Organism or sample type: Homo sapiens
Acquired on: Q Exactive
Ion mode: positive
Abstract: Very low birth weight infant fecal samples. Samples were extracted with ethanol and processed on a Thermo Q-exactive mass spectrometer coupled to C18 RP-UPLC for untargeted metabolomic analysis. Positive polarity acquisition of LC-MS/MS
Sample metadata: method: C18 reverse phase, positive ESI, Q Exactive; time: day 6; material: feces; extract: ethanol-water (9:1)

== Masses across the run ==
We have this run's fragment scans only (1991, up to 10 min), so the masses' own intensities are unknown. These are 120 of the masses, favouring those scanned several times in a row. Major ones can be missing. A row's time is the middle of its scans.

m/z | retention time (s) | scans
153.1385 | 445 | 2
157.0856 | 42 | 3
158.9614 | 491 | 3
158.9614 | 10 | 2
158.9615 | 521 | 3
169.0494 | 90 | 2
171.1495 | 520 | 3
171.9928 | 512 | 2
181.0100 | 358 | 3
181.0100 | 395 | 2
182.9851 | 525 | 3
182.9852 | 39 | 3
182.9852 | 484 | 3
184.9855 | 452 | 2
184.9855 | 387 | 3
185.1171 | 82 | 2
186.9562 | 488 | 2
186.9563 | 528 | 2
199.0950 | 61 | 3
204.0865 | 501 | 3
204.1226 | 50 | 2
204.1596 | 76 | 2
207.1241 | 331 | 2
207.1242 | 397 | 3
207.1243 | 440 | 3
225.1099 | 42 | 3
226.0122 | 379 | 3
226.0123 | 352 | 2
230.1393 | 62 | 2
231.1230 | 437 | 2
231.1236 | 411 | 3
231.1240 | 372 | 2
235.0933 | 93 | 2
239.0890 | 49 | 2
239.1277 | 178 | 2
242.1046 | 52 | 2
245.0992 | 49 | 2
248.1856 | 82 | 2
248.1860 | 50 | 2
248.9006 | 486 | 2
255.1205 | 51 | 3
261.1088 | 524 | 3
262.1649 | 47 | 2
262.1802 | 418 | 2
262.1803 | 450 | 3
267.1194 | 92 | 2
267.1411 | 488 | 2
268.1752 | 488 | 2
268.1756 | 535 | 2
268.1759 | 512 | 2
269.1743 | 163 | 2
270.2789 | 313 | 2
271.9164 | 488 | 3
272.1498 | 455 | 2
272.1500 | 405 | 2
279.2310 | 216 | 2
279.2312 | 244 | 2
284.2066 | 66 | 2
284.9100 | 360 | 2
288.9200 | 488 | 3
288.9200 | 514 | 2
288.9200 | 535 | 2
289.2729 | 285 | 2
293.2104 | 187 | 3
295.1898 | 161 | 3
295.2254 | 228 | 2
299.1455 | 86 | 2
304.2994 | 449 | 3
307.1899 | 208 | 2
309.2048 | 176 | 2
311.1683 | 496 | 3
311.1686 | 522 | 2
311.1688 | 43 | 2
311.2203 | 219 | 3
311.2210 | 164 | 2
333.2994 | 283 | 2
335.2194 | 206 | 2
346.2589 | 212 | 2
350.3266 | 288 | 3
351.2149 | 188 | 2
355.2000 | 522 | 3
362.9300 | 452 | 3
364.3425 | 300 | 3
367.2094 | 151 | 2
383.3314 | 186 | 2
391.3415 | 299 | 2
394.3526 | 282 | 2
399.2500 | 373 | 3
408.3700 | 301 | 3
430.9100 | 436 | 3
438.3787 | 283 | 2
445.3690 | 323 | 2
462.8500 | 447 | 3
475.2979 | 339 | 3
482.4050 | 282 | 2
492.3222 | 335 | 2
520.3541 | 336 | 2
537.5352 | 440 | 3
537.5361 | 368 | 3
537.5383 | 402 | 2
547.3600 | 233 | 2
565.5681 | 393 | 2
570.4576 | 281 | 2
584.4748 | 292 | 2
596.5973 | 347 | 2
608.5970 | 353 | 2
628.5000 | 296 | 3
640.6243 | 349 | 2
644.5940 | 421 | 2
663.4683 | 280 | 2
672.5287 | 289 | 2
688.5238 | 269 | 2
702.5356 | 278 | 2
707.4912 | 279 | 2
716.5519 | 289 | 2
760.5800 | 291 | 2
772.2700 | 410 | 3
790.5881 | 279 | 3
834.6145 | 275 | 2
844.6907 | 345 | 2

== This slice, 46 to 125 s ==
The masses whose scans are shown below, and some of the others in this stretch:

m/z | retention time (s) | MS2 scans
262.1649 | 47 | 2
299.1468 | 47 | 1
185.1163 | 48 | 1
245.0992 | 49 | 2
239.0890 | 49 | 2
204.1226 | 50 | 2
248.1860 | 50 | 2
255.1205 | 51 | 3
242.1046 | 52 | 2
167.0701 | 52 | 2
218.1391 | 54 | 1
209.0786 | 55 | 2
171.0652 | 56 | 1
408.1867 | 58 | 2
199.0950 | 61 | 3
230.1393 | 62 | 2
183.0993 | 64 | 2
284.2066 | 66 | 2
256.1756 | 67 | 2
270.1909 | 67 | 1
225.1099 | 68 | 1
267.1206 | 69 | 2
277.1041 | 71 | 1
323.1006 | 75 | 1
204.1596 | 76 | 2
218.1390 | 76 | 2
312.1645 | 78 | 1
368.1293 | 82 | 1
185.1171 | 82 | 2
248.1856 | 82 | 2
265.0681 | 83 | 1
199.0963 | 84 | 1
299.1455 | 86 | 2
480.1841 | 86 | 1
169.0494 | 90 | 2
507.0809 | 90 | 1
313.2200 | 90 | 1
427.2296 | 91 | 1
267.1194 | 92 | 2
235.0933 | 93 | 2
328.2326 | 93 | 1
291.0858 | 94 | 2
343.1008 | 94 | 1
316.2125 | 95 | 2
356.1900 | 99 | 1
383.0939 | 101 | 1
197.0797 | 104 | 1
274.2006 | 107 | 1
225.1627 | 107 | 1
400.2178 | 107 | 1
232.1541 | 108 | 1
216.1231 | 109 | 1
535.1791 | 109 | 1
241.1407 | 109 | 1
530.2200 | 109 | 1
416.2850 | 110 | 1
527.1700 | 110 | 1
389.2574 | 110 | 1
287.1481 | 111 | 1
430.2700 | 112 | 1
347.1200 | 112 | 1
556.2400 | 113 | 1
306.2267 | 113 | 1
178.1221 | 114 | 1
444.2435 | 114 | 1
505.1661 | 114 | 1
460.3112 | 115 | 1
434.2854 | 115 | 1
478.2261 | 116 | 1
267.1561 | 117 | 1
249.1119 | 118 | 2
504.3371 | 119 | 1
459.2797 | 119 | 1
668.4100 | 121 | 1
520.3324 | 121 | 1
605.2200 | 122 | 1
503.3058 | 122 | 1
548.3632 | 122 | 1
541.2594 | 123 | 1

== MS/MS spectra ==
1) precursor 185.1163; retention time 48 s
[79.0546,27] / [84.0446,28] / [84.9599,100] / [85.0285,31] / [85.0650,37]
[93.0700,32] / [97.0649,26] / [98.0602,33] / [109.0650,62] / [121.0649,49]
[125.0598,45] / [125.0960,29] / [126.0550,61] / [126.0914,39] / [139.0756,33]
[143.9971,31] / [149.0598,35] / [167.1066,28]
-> Likely formula C10H16O3 ([M+H]+, ion C10H17O3+). A better scan would help confirm this.
Assigned peaks: m/z 79.0546 C6H7+ (C4H10O3 lost); m/z 85.0285 C4H5O2+ (C6H12O lost); m/z 85.0650 C5H9O+ (C5H8O2 lost); m/z 93.0700 C7H9+ (C3H8O3 lost); m/z 97.0649 C6H9O+ (C4H8O2 lost); m/z 109.0650 C7H9O+ (C3H8O2 lost); m/z 121.0649 C8H9O+; m/z 125.0598 C7H9O2+ (C3H8O lost); m/z 125.0960 C8H13O+ (C2H4O2 lost); m/z 139.0756 C8H11O2+ (C2H6O lost); m/z 167.1066 C10H15O2+ (H2O lost)

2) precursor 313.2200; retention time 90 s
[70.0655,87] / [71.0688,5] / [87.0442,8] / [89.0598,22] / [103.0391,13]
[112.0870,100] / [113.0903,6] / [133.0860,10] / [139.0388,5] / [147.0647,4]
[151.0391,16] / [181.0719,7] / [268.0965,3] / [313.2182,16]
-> By mass alone: 103.0391 C4H7O3+, 89.0598 C4H9O2+, 87.0442 C4H7O2+, 70.0655 C4H8N+. Often a marker: 89.0598 (polyethylene glycol unit), 70.0655 (proline immonium); isomers are possible.

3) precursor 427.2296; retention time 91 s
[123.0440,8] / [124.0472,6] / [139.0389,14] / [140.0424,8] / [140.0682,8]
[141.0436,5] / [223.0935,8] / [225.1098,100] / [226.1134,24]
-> Best ion formula, uncertain: C20H36NaO8+.
Assigned peaks: m/z 123.0440 C7H7O2+; m/z 139.0389 C7H7O3+; m/z 223.0935 C10H16NaO4+; m/z 225.1098 C10H18NaO4+

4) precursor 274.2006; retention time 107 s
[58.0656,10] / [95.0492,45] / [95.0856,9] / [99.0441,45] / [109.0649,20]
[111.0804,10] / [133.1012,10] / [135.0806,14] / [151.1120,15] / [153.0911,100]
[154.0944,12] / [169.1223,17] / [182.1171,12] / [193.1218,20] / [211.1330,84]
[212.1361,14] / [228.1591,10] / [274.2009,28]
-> Best ion formula, uncertain: C14H28NO4+.
Assigned peaks: m/z 95.0492 C6H7O+; m/z 95.0856 C7H11+ (C7H17NO4 lost); m/z 99.0441 C5H7O2+ (C9H21NO2 lost); m/z 109.0649 C7H9O+; m/z 111.0804 C7H11O+ (C7H17NO3 lost); m/z 133.1012 C10H13+; m/z 135.0806 C9H11O+; m/z 169.1223 C10H17O2+ (C4H11NO2 lost); m/z 193.1218 C12H17O2+; m/z 211.1330 C12H19O3+; m/z 228.1591 C12H22NO3+ (C2H6O lost); m/z 274.2009 C14H28NO4+ precursor

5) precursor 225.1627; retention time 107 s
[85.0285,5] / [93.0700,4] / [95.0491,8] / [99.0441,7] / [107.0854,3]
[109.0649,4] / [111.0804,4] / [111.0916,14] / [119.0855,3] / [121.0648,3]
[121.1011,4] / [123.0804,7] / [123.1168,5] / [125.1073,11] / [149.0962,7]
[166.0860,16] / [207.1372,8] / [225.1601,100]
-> By mass alone: 123.1168 C9H15+, 121.1011 C9H13+, 119.0855 C9H11+, 107.0854 C8H11+, 93.0700 C7H9+.

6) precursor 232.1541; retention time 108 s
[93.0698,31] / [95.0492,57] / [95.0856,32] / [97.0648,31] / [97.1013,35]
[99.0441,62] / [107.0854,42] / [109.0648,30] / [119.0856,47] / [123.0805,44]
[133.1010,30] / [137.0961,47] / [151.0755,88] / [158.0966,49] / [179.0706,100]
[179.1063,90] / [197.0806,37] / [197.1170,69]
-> Likely formula C11H18O4 ([M+NH4]+, ion C11H22NO4+).
Assigned peaks: m/z 93.0698 C7H9+; m/z 95.0492 C6H7O+; m/z 95.0856 C7H11+ (C4H11NO4 lost); m/z 97.0648 C6H9O+ (C5H13NO3 lost); m/z 97.1013 C7H13+ (C4H9NO4 lost); m/z 99.0441 C5H7O2+ (C6H15NO2 lost); m/z 107.0854 C8H11+; m/z 109.0648 C7H9O+; m/z 119.0856 C9H11+; m/z 123.0805 C8H11O+; m/z 133.1010 C10H13+; m/z 137.0961 C9H13O+; m/z 151.0755 C9H11O2+; m/z 179.1063 C11H15O2+ (2 H2O + NH3 lost); m/z 197.1170 C11H17O3+ (H2O + NH3 lost)

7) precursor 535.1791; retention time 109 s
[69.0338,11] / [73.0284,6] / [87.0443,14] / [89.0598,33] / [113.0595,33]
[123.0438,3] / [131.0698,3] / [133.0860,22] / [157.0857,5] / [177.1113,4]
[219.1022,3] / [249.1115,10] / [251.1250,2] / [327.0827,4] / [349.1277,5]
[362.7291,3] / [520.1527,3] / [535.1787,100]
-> Likely formula C24H32O12 ([M+Na]+, ion C24H32NaO12+). A better scan would help confirm this.
Structure candidates for C24H32O12 [M+Na]+, most likely first: COc1cc(C(OC2OC(CO)C(O)C(O)C2O)C(CO)c2cc(OC)c(O)c(OC)c2)ccc1O (in silico) (0.11); none of these (0.89)
Assigned peaks: m/z 69.0338 C4H5O+; m/z 73.0284 C3H5O2+; m/z 87.0443 C4H7O2+; m/z 89.0598 C4H9O2+; m/z 113.0595 C6H9O2+; m/z 123.0438 C7H7O2+; m/z 131.0698 C6H11O3+; m/z 133.0860 C6H13O3+; m/z 157.0857 C8H13O3+; m/z 177.1113 C8H17O4+; m/z 219.1022 C13H15O3+; m/z 249.1115 C14H17O4+; m/z 251.1250 C12H20NaO4+; m/z 327.0827 C16H16NaO6+; m/z 535.1787 C24H32NaO12+ precursor

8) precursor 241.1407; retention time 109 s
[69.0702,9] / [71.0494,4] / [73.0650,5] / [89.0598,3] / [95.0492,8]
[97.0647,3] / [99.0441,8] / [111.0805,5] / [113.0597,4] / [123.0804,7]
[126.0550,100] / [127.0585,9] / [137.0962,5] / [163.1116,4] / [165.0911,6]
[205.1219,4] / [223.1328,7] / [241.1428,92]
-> Best ion formula, uncertain: C11H22NaO4+. This ion alone may not settle the call.

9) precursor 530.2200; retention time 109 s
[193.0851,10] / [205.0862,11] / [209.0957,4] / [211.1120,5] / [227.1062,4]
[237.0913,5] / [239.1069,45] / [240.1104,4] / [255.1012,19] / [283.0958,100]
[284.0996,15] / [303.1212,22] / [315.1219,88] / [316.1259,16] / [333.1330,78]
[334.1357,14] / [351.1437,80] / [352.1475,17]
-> Elutes with scan 7, and the two masses fit one molecule, C24H32O12, as [M+Na]+ there and [M+NH4]+ here. So this ion is probably C24H36NO12+.
Assigned peaks: m/z 193.0851 C11H13O3+; m/z 205.0862 C12H13O3+; m/z 211.1120 C15H15O+; m/z 227.1062 C15H15O2+; m/z 237.0913 C16H13O2+; m/z 239.1069 C16H15O2+; m/z 255.1012 C16H15O3+; m/z 283.0958 C17H15O4+; m/z 303.1212 C17H19O5+; m/z 333.1330 C18H21O6+ (C6H15NO6 lost); m/z 351.1437 C18H23O7+ (C6H13NO5 lost)

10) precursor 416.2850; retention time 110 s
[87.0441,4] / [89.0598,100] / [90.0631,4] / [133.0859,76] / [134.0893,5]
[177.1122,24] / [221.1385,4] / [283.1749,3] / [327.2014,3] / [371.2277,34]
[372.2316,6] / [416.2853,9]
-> Likely formula C18H38O9 ([M+NH4]+, ion C18H42NO9+). Likely class: Organooxygen compounds.
Structure candidates for C18H38O9 [M+NH4]+, most likely first: 3,6,9,12,15,18,21,24-octaoxahexacosan-1-ol, CCOCCOCCOCCOCCOCCOCCOCCOCCO (0.41); none of these (0.59)
Assigned peaks: m/z 89.0598 C4H9O2+; m/z 133.0859 C6H13O3+; m/z 177.1122 C8H17O4+; m/z 371.2277 C16H35O9+ (C2H7N lost); m/z 416.2853 C18H42NO9+ precursor

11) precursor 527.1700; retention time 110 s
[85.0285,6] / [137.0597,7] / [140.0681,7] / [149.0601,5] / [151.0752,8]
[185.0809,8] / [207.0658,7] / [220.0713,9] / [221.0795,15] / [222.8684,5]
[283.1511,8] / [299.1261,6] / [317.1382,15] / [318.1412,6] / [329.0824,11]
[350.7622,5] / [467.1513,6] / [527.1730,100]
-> Mass differences fit C2H4O2 to 467.1513. By mass alone: 85.0285 C4H5O2+.

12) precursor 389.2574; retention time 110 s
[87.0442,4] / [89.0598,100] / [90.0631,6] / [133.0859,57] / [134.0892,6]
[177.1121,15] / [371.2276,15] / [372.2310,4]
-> [M+NH4]+ of C16H34O9, probably Octaethylene glycol, OCCOCCOCCOCCOCCOCCOCCOCCO. Likely class: Organooxygen compounds. The selected precursor is its M+1 isotope peak.

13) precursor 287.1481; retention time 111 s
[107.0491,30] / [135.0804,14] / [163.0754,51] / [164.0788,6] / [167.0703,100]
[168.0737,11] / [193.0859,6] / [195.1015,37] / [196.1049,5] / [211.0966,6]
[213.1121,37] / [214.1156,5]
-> Likely formula C14H22O6 ([M+H]+, ion C14H23O6+).
Structure candidates for C14H22O6 [M+H]+, most likely first: COc1cc(CCCO)cc(OC)c1OC(CO)CO (0.14); none of these (0.86)
Assigned peaks: m/z 107.0491 C7H7O+ (C7H16O5 lost); m/z 135.0804 C9H11O+ (C5H12O5 lost); m/z 167.0703 C9H11O3+ (C5H12O3 lost); m/z 193.0859 C11H13O3+; m/z 195.1015 C11H15O3+ (C3H8O3 lost); m/z 211.0966 C11H15O4+ (C3H8O2 lost); m/z 213.1121 C11H17O4+ (C3H6O2 lost)

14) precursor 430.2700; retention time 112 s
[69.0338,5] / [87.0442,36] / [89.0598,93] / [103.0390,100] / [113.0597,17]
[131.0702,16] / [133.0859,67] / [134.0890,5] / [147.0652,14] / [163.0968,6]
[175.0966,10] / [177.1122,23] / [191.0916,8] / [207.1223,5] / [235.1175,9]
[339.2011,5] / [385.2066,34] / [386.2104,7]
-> By mass alone: 103.0390 C4H7O3+, 89.0598 C4H9O2+, 87.0442 C4H7O2+, 69.0338 C4H5O+. Often a marker: 89.0598 (polyethylene glycol unit); isomers are possible.

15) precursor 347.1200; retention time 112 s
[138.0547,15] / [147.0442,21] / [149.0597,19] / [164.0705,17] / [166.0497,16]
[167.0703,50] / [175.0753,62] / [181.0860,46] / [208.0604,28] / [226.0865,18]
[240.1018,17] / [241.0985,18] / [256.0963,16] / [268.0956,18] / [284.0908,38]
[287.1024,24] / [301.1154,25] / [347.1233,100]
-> Mass differences fit CH2O2 to 301.1154. Formula candidates: C15H20N2NaO6+, score 0.10.

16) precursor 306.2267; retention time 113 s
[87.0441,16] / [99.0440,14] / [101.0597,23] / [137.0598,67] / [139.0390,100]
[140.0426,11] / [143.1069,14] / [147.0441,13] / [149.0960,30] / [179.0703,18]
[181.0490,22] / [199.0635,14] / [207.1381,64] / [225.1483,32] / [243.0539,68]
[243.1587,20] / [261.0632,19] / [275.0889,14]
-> Likely formula C15H28O5 ([M+NH4]+, ion C15H32NO5+).
Assigned peaks: m/z 87.0441 C4H7O2+; m/z 99.0440 C5H7O2+; m/z 101.0597 C5H9O2+; m/z 137.0598 C8H9O2+; m/z 139.0390 C7H7O3+; m/z 143.1069 C8H15O2+ (C7H17NO3 lost); m/z 149.0960 C10H13O+; m/z 207.1381 C13H19O2+; m/z 225.1483 C13H21O3+; m/z 243.1587 C13H23O4+

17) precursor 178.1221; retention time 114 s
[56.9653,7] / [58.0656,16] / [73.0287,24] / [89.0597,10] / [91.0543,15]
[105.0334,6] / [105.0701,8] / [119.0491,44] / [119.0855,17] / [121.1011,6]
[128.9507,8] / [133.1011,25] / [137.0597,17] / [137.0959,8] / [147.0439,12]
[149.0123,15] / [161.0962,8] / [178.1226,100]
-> Likely formula C11H15NO ([M+H]+, ion C11H16NO+).
Structure candidates for C11H15NO [M+H]+, most likely first: NCC1c2occc2CCC12CC2 (0.08); NCC1c2ccoc2CCC12CC2 (0.06); 5-propan-2-yl-2,3,3a,7a-tetrahydroisoindol-1-one, CC(C)C1=CC2CNC(=O)C2C=C1 (0.04); none of these (0.82)
Assigned peaks: m/z 58.0656 C3H8N+ (C8H8O lost); m/z 91.0543 C7H7+ (C4H9NO lost); m/z 105.0334 C7H5O+ (C4H11N lost); m/z 105.0701 C8H9+ (C3H7NO lost); m/z 119.0491 C8H7O+ (C3H9N lost); m/z 119.0855 C9H11+ (C2H5NO lost); m/z 121.1011 C9H13+ (C2H3NO lost); m/z 133.1011 C10H13+ (CH3NO lost); m/z 137.0959 C9H13O+ (C2H3N lost); m/z 161.0962 C11H13O+ (NH3 lost); m/z 178.1226 C11H16NO+ precursor

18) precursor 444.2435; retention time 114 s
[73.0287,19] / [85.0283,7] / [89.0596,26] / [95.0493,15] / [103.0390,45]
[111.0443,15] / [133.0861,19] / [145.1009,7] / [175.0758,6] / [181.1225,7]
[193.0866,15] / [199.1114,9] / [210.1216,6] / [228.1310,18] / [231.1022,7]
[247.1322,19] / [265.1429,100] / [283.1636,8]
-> Likely formula C19H33N5O7 ([M+H]+, ion C19H34N5O7+). A better scan would help confirm this.
Assigned peaks: m/z 73.0287 C3H5O2+; m/z 85.0283 C4H5O2+; m/z 89.0596 C4H9O2+; m/z 95.0493 C6H7O+; m/z 103.0390 C4H7O3+; m/z 111.0443 C6H7O2+; m/z 133.0861 C6H13O3+; m/z 145.1009 C11H13+; m/z 175.0758 C11H11O2+; m/z 181.1225 C11H17O2+; m/z 193.0866 C11H13O3+; m/z 199.1114 C14H15O+; m/z 228.1310 C5H18N5O5+; m/z 231.1022 C14H15O3+; m/z 247.1322 C15H19O3+ (C4H15N5O4 lost); m/z 265.1429 C15H21O4+ (C4H13N5O3 lost)

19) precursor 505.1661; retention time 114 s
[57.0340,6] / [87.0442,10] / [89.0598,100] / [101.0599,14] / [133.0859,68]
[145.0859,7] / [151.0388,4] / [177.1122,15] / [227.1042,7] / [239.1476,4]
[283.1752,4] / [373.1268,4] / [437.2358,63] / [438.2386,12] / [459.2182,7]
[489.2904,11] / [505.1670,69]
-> Likely formula C23H30O11 ([M+Na]+, ion C23H30NaO11+). This ion alone may not settle the call.
Assigned peaks: m/z 57.0340 C3H5O+; m/z 87.0442 C4H7O2+; m/z 89.0598 C4H9O2+; m/z 101.0599 C5H9O2+; m/z 133.0859 C6H13O3+; m/z 145.0859 C7H13O3+; m/z 177.1122 C8H17O4+; m/z 227.1042 C13H16NaO2+; m/z 239.1476 C10H23O6+; m/z 505.1670 C23H30NaO11+ precursor

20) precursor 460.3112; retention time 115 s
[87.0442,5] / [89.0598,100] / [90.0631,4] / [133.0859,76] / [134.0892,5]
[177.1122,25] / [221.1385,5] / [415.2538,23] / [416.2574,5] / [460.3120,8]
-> Tentatively PEG-10EO, CCOCCOCCOCCOCCOCCOCCOCCOCCOCCO (C20H42O10, [M+NH4]+). Likely class: Organooxygen compounds.
Structure candidates for C20H42O10 [M+NH4]+, most likely first: PEG-10EO, CCOCCOCCOCCOCCOCCOCCOCCOCCOCCO (0.55); none of these (0.45)
Assigned peaks: m/z 87.0442 C4H7O2+; m/z 89.0598 C4H9O2+; m/z 133.0859 C6H13O3+; m/z 177.1122 C8H17O4+; m/z 221.1385 C10H21O5+; m/z 415.2538 C18H39O10+ (C2H7N lost); m/z 460.3120 C20H46NO10+ precursor

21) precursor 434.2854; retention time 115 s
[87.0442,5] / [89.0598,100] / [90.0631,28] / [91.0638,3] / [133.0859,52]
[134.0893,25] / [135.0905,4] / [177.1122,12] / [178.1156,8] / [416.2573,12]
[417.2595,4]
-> By mass alone: 89.0598 C4H9O2+, 87.0442 C4H7O2+. Often a marker: 89.0598 (polyethylene glycol unit); isomers are possible.

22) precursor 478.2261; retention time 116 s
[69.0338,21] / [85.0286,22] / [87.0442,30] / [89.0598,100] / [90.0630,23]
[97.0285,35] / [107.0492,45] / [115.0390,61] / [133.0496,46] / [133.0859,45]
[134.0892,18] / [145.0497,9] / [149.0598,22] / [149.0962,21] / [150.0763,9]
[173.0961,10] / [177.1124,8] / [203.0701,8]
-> [M+NH4]+ of C21H32O11; a weak lead is CC(CCc1ccc(O)cc1)OC1OC(COC2OCC(O)(CO)C2O)C(O)C(O)C1O or something close to it. Likely class: Fatty Acyls.
Assigned peaks: m/z 69.0338 C4H5O+; m/z 85.0286 C4H5O2+; m/z 87.0442 C4H7O2+; m/z 89.0598 C4H9O2+; m/z 97.0285 C5H5O2+; m/z 107.0492 C7H7O+; m/z 115.0390 C5H7O3+; m/z 133.0496 C5H9O4+; m/z 133.0859 C6H13O3+; m/z 145.0497 C6H9O4+; m/z 149.0598 C9H9O2+; m/z 149.0962 C10H13O+; m/z 150.0763 C5H12NO4+; m/z 173.0961 C12H13O+; m/z 177.1124 C8H17O4+; m/z 203.0701 C12H11O3+

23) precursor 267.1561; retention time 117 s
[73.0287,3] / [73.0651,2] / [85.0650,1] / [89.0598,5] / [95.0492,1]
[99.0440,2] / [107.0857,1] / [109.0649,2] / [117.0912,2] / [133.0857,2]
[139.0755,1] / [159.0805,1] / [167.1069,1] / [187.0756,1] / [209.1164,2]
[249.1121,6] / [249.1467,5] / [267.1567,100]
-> Best ion formula, uncertain: C13H24NaO4+. A better scan would help confirm this.
Assigned peaks: m/z 73.0287 C3H5O2+ (C10H19NaO2 lost); m/z 73.0651 C4H9O+ (C9H15NaO3 lost); m/z 85.0650 C5H9O+ (C8H15NaO3 lost); m/z 89.0598 C4H9O2+ (C9H15NaO2 lost); m/z 95.0492 C6H7O+; m/z 99.0440 C5H7O2+ (C8H17NaO2 lost); m/z 107.0857 C8H11+; m/z 109.0649 C7H9O+; m/z 117.0912 C6H13O2+ (C7H11NaO2 lost); m/z 133.0857 C6H13O3+ (C7H11NaO lost); m/z 139.0755 C8H11O2+; m/z 167.1069 C10H15O2+; m/z 249.1467 C13H22NaO3+ (H2O lost); m/z 267.1567 C13H24NaO4+ precursor

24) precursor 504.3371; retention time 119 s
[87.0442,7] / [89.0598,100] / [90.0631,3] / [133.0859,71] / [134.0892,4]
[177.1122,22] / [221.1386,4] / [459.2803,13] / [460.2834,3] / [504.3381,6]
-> Tentatively CCOCCOCCOCCOCCOCCOCCOCCOCCOCCOCCO (C22H46O11, [M+NH4]+). Likely class: Organooxygen compounds.
Structure candidates for C22H46O11 [M+NH4]+, most likely first: CCOCCOCCOCCOCCOCCOCCOCCOCCOCCOCCO (0.64); OCCOCCOCCOCCOCCCCOCCOCCOCCOCCOCCO (0.03); none of these (0.33)
Assigned peaks: m/z 87.0442 C4H7O2+; m/z 89.0598 C4H9O2+; m/z 133.0859 C6H13O3+; m/z 177.1122 C8H17O4+; m/z 459.2803 C20H43O11+ (C2H7N lost); m/z 504.3381 C22H50NO11+ precursor

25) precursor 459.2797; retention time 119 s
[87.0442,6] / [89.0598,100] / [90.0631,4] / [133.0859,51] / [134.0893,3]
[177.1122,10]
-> [M+H]+ of C20H42O11, probably decaethylene glycol, OCCOCCOCCOCCOCCOCCOCCOCCOCCOCCO. Likely class: Organooxygen compounds.
Structure candidates for C20H42O11 [M+H]+, most likely first: decaethylene glycol, OCCOCCOCCOCCOCCOCCOCCOCCOCCOCCO (0.78); none of these (0.22)
Assigned peaks: m/z 87.0442 C4H7O2+; m/z 89.0598 C4H9O2+ from *CCOCCO; m/z 133.0859 C6H13O3+ from *CCOCCOCCO; m/z 177.1122 C8H17O4+ from *CCOCCOCCOCCO

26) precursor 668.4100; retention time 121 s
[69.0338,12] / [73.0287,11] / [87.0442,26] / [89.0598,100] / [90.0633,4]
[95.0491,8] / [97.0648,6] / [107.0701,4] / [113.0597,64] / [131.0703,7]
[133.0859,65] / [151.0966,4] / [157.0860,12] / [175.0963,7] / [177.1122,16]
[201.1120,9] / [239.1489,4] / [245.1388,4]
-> By mass alone: 89.0598 C4H9O2+, 87.0442 C4H7O2+, 73.0287 C3H5O2+, 69.0338 C4H5O+. Often a marker: 89.0598 (polyethylene glycol unit); isomers are possible. Formula candidates: C32H63NO11P+, score 0.08.

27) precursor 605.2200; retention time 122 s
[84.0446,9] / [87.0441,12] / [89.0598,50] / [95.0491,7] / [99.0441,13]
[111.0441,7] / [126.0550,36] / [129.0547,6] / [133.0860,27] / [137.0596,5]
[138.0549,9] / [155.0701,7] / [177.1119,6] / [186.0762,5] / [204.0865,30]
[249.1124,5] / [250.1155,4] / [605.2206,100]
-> [M+Na]+ of C28H38O13; a weak lead is Lyoniresinol 9'-glucoside, COc1cc(C2c3c(cc(OC)c(O)c3OC)CC(CO)C2COC2OC(CO)C(O)C(O)C2O)cc(OC)c1O or something close to it. A better scan would help confirm this.
Structure candidates for C28H38O13 [M+Na]+, most likely first: Lyoniresinol 9'-glucoside, COc1cc(C2c3c(cc(OC)c(O)c3OC)CC(CO)C2COC2OC(CO)C(O)C(O)C2O)cc(OC)c1O (0.23); Lyoniresinol 9-glucoside, COc1cc(C2c3c(cc(OC)c(O)c3OC)CC(COC3OC(CO)C(O)C(O)C3O)C2CO)cc(OC)c1O (0.04); COc1cc(C2c3c(cc(OC)c(O)c3OC)CC(CO)C2C2(OC)OC(CO)C(O)C(O)C2O)cc(OC)c1O (0.03); none of these (0.70)
Assigned peaks: m/z 87.0441 C4H7O2+; m/z 89.0598 C4H9O2+; m/z 95.0491 C6H7O+; m/z 99.0441 C5H7O2+; m/z 111.0441 C6H7O2+; m/z 129.0547 C6H9O3+; m/z 133.0860 C6H13O3+; m/z 137.0596 C8H9O2+; m/z 155.0701 C8H11O3+; m/z 177.1119 C8H17O4+; m/z 249.1124 C14H17O4+; m/z 605.2206 C28H38NaO13+ precursor

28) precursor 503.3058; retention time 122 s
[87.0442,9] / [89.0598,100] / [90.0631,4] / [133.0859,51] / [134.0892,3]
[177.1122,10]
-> [M+H]+ of undecaethylene glycol (C22H46O12); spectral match. OCCOCCOCCOCCOCCOCCOCCOCCOCCOCCOCCO.
Assigned peaks: m/z 87.0442 C4H7O2+; m/z 89.0598 C4H9O2+ from *CCOCCO; m/z 133.0859 C6H13O3+ from *CCOCCOCCO; m/z 177.1122 C8H17O4+ from *CCOCCOCCOCCO

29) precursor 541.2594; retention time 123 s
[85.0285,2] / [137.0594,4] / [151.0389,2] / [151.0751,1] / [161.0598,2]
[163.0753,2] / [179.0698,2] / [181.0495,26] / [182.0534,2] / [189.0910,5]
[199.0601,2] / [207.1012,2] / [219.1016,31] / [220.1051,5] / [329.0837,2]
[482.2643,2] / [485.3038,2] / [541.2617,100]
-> Comes out with scan 28, and the two masses fit one molecule, C22H46O12, as [M+H]+ there and [M+K]+ here. Tentatively undecaethylene glycol, OCCOCCOCCOCCOCCOCCOCCOCCOCCOCCOCCO (C22H46O12, [M+K]+). This ion alone may not settle the call.
Assigned peaks: m/z 85.0285 C4H5O2+; m/z 137.0594 C8H9O2+; m/z 151.0389 C8H7O3+; m/z 151.0751 C9H11O2+; m/z 161.0598 C10H9O2+; m/z 163.0753 C10H11O2+; m/z 179.0698 C10H11O3+; m/z 181.0495 C9H9O4+; m/z 189.0910 C12H13O2+; m/z 199.0601 C9H11O5+; m/z 207.1012 C12H15O3+; m/z 219.1016 C13H15O3+; m/z 541.2617 C22H46KO12+ precursor

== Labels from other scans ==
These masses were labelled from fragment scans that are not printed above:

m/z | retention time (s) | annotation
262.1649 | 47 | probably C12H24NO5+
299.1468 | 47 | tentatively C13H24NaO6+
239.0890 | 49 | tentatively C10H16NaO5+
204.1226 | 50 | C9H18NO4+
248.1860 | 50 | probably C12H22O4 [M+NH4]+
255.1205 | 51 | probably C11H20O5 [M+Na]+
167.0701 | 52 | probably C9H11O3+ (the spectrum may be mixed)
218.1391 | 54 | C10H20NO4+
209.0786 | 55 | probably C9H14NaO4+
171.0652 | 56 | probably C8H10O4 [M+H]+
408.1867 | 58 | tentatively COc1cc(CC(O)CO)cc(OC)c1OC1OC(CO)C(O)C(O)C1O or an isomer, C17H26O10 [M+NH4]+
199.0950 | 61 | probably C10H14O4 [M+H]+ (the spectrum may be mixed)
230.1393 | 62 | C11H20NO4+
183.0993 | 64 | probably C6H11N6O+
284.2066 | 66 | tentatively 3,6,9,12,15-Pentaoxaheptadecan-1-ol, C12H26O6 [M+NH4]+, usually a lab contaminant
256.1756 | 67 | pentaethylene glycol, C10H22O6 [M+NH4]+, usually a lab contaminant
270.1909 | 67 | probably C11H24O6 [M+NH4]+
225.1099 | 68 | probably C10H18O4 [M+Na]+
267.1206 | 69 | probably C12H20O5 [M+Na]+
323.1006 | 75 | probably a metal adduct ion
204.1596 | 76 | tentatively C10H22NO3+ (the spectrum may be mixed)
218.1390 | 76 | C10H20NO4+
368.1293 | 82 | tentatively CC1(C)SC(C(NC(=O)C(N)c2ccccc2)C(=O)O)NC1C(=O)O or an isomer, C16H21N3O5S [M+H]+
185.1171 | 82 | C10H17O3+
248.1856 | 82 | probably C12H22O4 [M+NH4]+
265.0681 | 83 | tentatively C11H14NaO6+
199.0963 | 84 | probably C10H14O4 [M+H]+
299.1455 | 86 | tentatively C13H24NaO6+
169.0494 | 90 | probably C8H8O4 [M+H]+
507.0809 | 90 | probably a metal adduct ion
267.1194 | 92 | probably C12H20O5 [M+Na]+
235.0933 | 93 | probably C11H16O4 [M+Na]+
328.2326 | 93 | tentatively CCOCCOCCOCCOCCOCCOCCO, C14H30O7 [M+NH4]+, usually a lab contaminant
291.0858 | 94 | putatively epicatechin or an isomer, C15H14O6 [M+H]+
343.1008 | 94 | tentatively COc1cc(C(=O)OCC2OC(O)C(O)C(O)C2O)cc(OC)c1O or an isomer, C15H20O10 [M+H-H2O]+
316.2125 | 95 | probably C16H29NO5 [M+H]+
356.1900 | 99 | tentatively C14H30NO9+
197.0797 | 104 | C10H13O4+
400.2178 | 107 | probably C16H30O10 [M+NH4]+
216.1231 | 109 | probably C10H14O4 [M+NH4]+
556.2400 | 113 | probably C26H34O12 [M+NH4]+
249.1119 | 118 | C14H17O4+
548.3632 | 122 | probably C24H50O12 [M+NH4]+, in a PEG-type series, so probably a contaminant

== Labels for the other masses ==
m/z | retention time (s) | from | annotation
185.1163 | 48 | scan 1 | probably C10H16O3 [M+H]+
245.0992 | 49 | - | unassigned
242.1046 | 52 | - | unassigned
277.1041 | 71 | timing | probably [M+K]+ of the molecule that gives 256.1756 (pentaethylene glycol), usually a lab contaminant
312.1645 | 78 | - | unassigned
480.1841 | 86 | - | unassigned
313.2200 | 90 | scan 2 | unassigned
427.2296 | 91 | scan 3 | tentatively C20H36NaO8+
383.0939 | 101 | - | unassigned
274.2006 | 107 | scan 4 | tentatively C14H28NO4+
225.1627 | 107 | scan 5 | unassigned
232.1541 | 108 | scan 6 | probably C11H18O4 [M+NH4]+
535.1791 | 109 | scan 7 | probably C24H32O12 [M+Na]+
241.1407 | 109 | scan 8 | tentatively C11H22NaO4+
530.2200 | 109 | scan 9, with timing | probably [M+NH4]+ of the molecule that gives 535.1791 (C24H32O12)
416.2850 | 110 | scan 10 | probably C18H38O9 [M+NH4]+, in a PEG-type series, so probably a contaminant
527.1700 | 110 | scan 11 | unassigned
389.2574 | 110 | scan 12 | perhaps an isotope peak of C16H38NO9+
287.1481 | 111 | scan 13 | probably C14H22O6 [M+H]+
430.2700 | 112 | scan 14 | unassigned
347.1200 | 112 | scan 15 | unassigned
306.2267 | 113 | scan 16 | probably C15H28O5 [M+NH4]+
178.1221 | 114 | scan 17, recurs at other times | probably C11H15NO [M+H]+ (perhaps background, or a peak's tail)
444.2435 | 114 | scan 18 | probably C19H33N5O7 [M+H]+
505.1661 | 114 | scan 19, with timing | probably C23H30O11 [M+Na]+, though it may just be [M+2Na-H]+ of the molecule that gives 478.2261 (C21H32O11)
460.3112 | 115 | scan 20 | tentatively PEG-10EO, C20H42O10 [M+NH4]+, usually a lab contaminant
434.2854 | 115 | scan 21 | unassigned
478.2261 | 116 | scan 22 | tentatively CC(CCc1ccc(O)cc1)OC1OC(COC2OCC(O)(CO)C2O)C(O)C(O)C1O or an isomer, C21H32O11 [M+NH4]+
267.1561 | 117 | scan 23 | tentatively C13H24NaO4+
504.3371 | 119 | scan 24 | tentatively CCOCCOCCOCCOCCOCCOCCOCCOCCOCCOCCO, C22H46O11 [M+NH4]+, usually a lab contaminant
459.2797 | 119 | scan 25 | likely decaethylene glycol, C20H42O11 [M+H]+, usually a lab contaminant
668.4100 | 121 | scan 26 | unassigned
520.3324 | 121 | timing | probably [M+NH4]+ of the molecule that gives 503.3058 (putatively undecaethylene glycol), usually a lab contaminant
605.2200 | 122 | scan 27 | tentatively Lyoniresinol 9'-glucoside or an isomer, C28H38O13 [M+Na]+
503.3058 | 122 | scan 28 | putatively undecaethylene glycol, C22H46O12 [M+H]+, usually a lab contaminant
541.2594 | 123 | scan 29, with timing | probably [M+K]+ of the molecule that gives 503.3058 (putatively undecaethylene glycol), usually a lab contaminant

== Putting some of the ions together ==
- At 67 s, 2 masses probably come from one molecule, pentaethylene glycol (C10H22O6), usually a lab contaminant: 256.1756 [M+NH4]+ and 277.1041 [M+K]+.
- At 109 s, 2 masses probably come from one molecule, C24H32O12: 535.1791 [M+Na]+ and 530.2200 [M+NH4]+.
- At 122 s, 3 masses probably come from one molecule, putatively undecaethylene glycol (C22H46O12), usually a lab contaminant: 503.3058 [M+H]+, 520.3324 [M+NH4]+ and 541.2594 [M+K]+.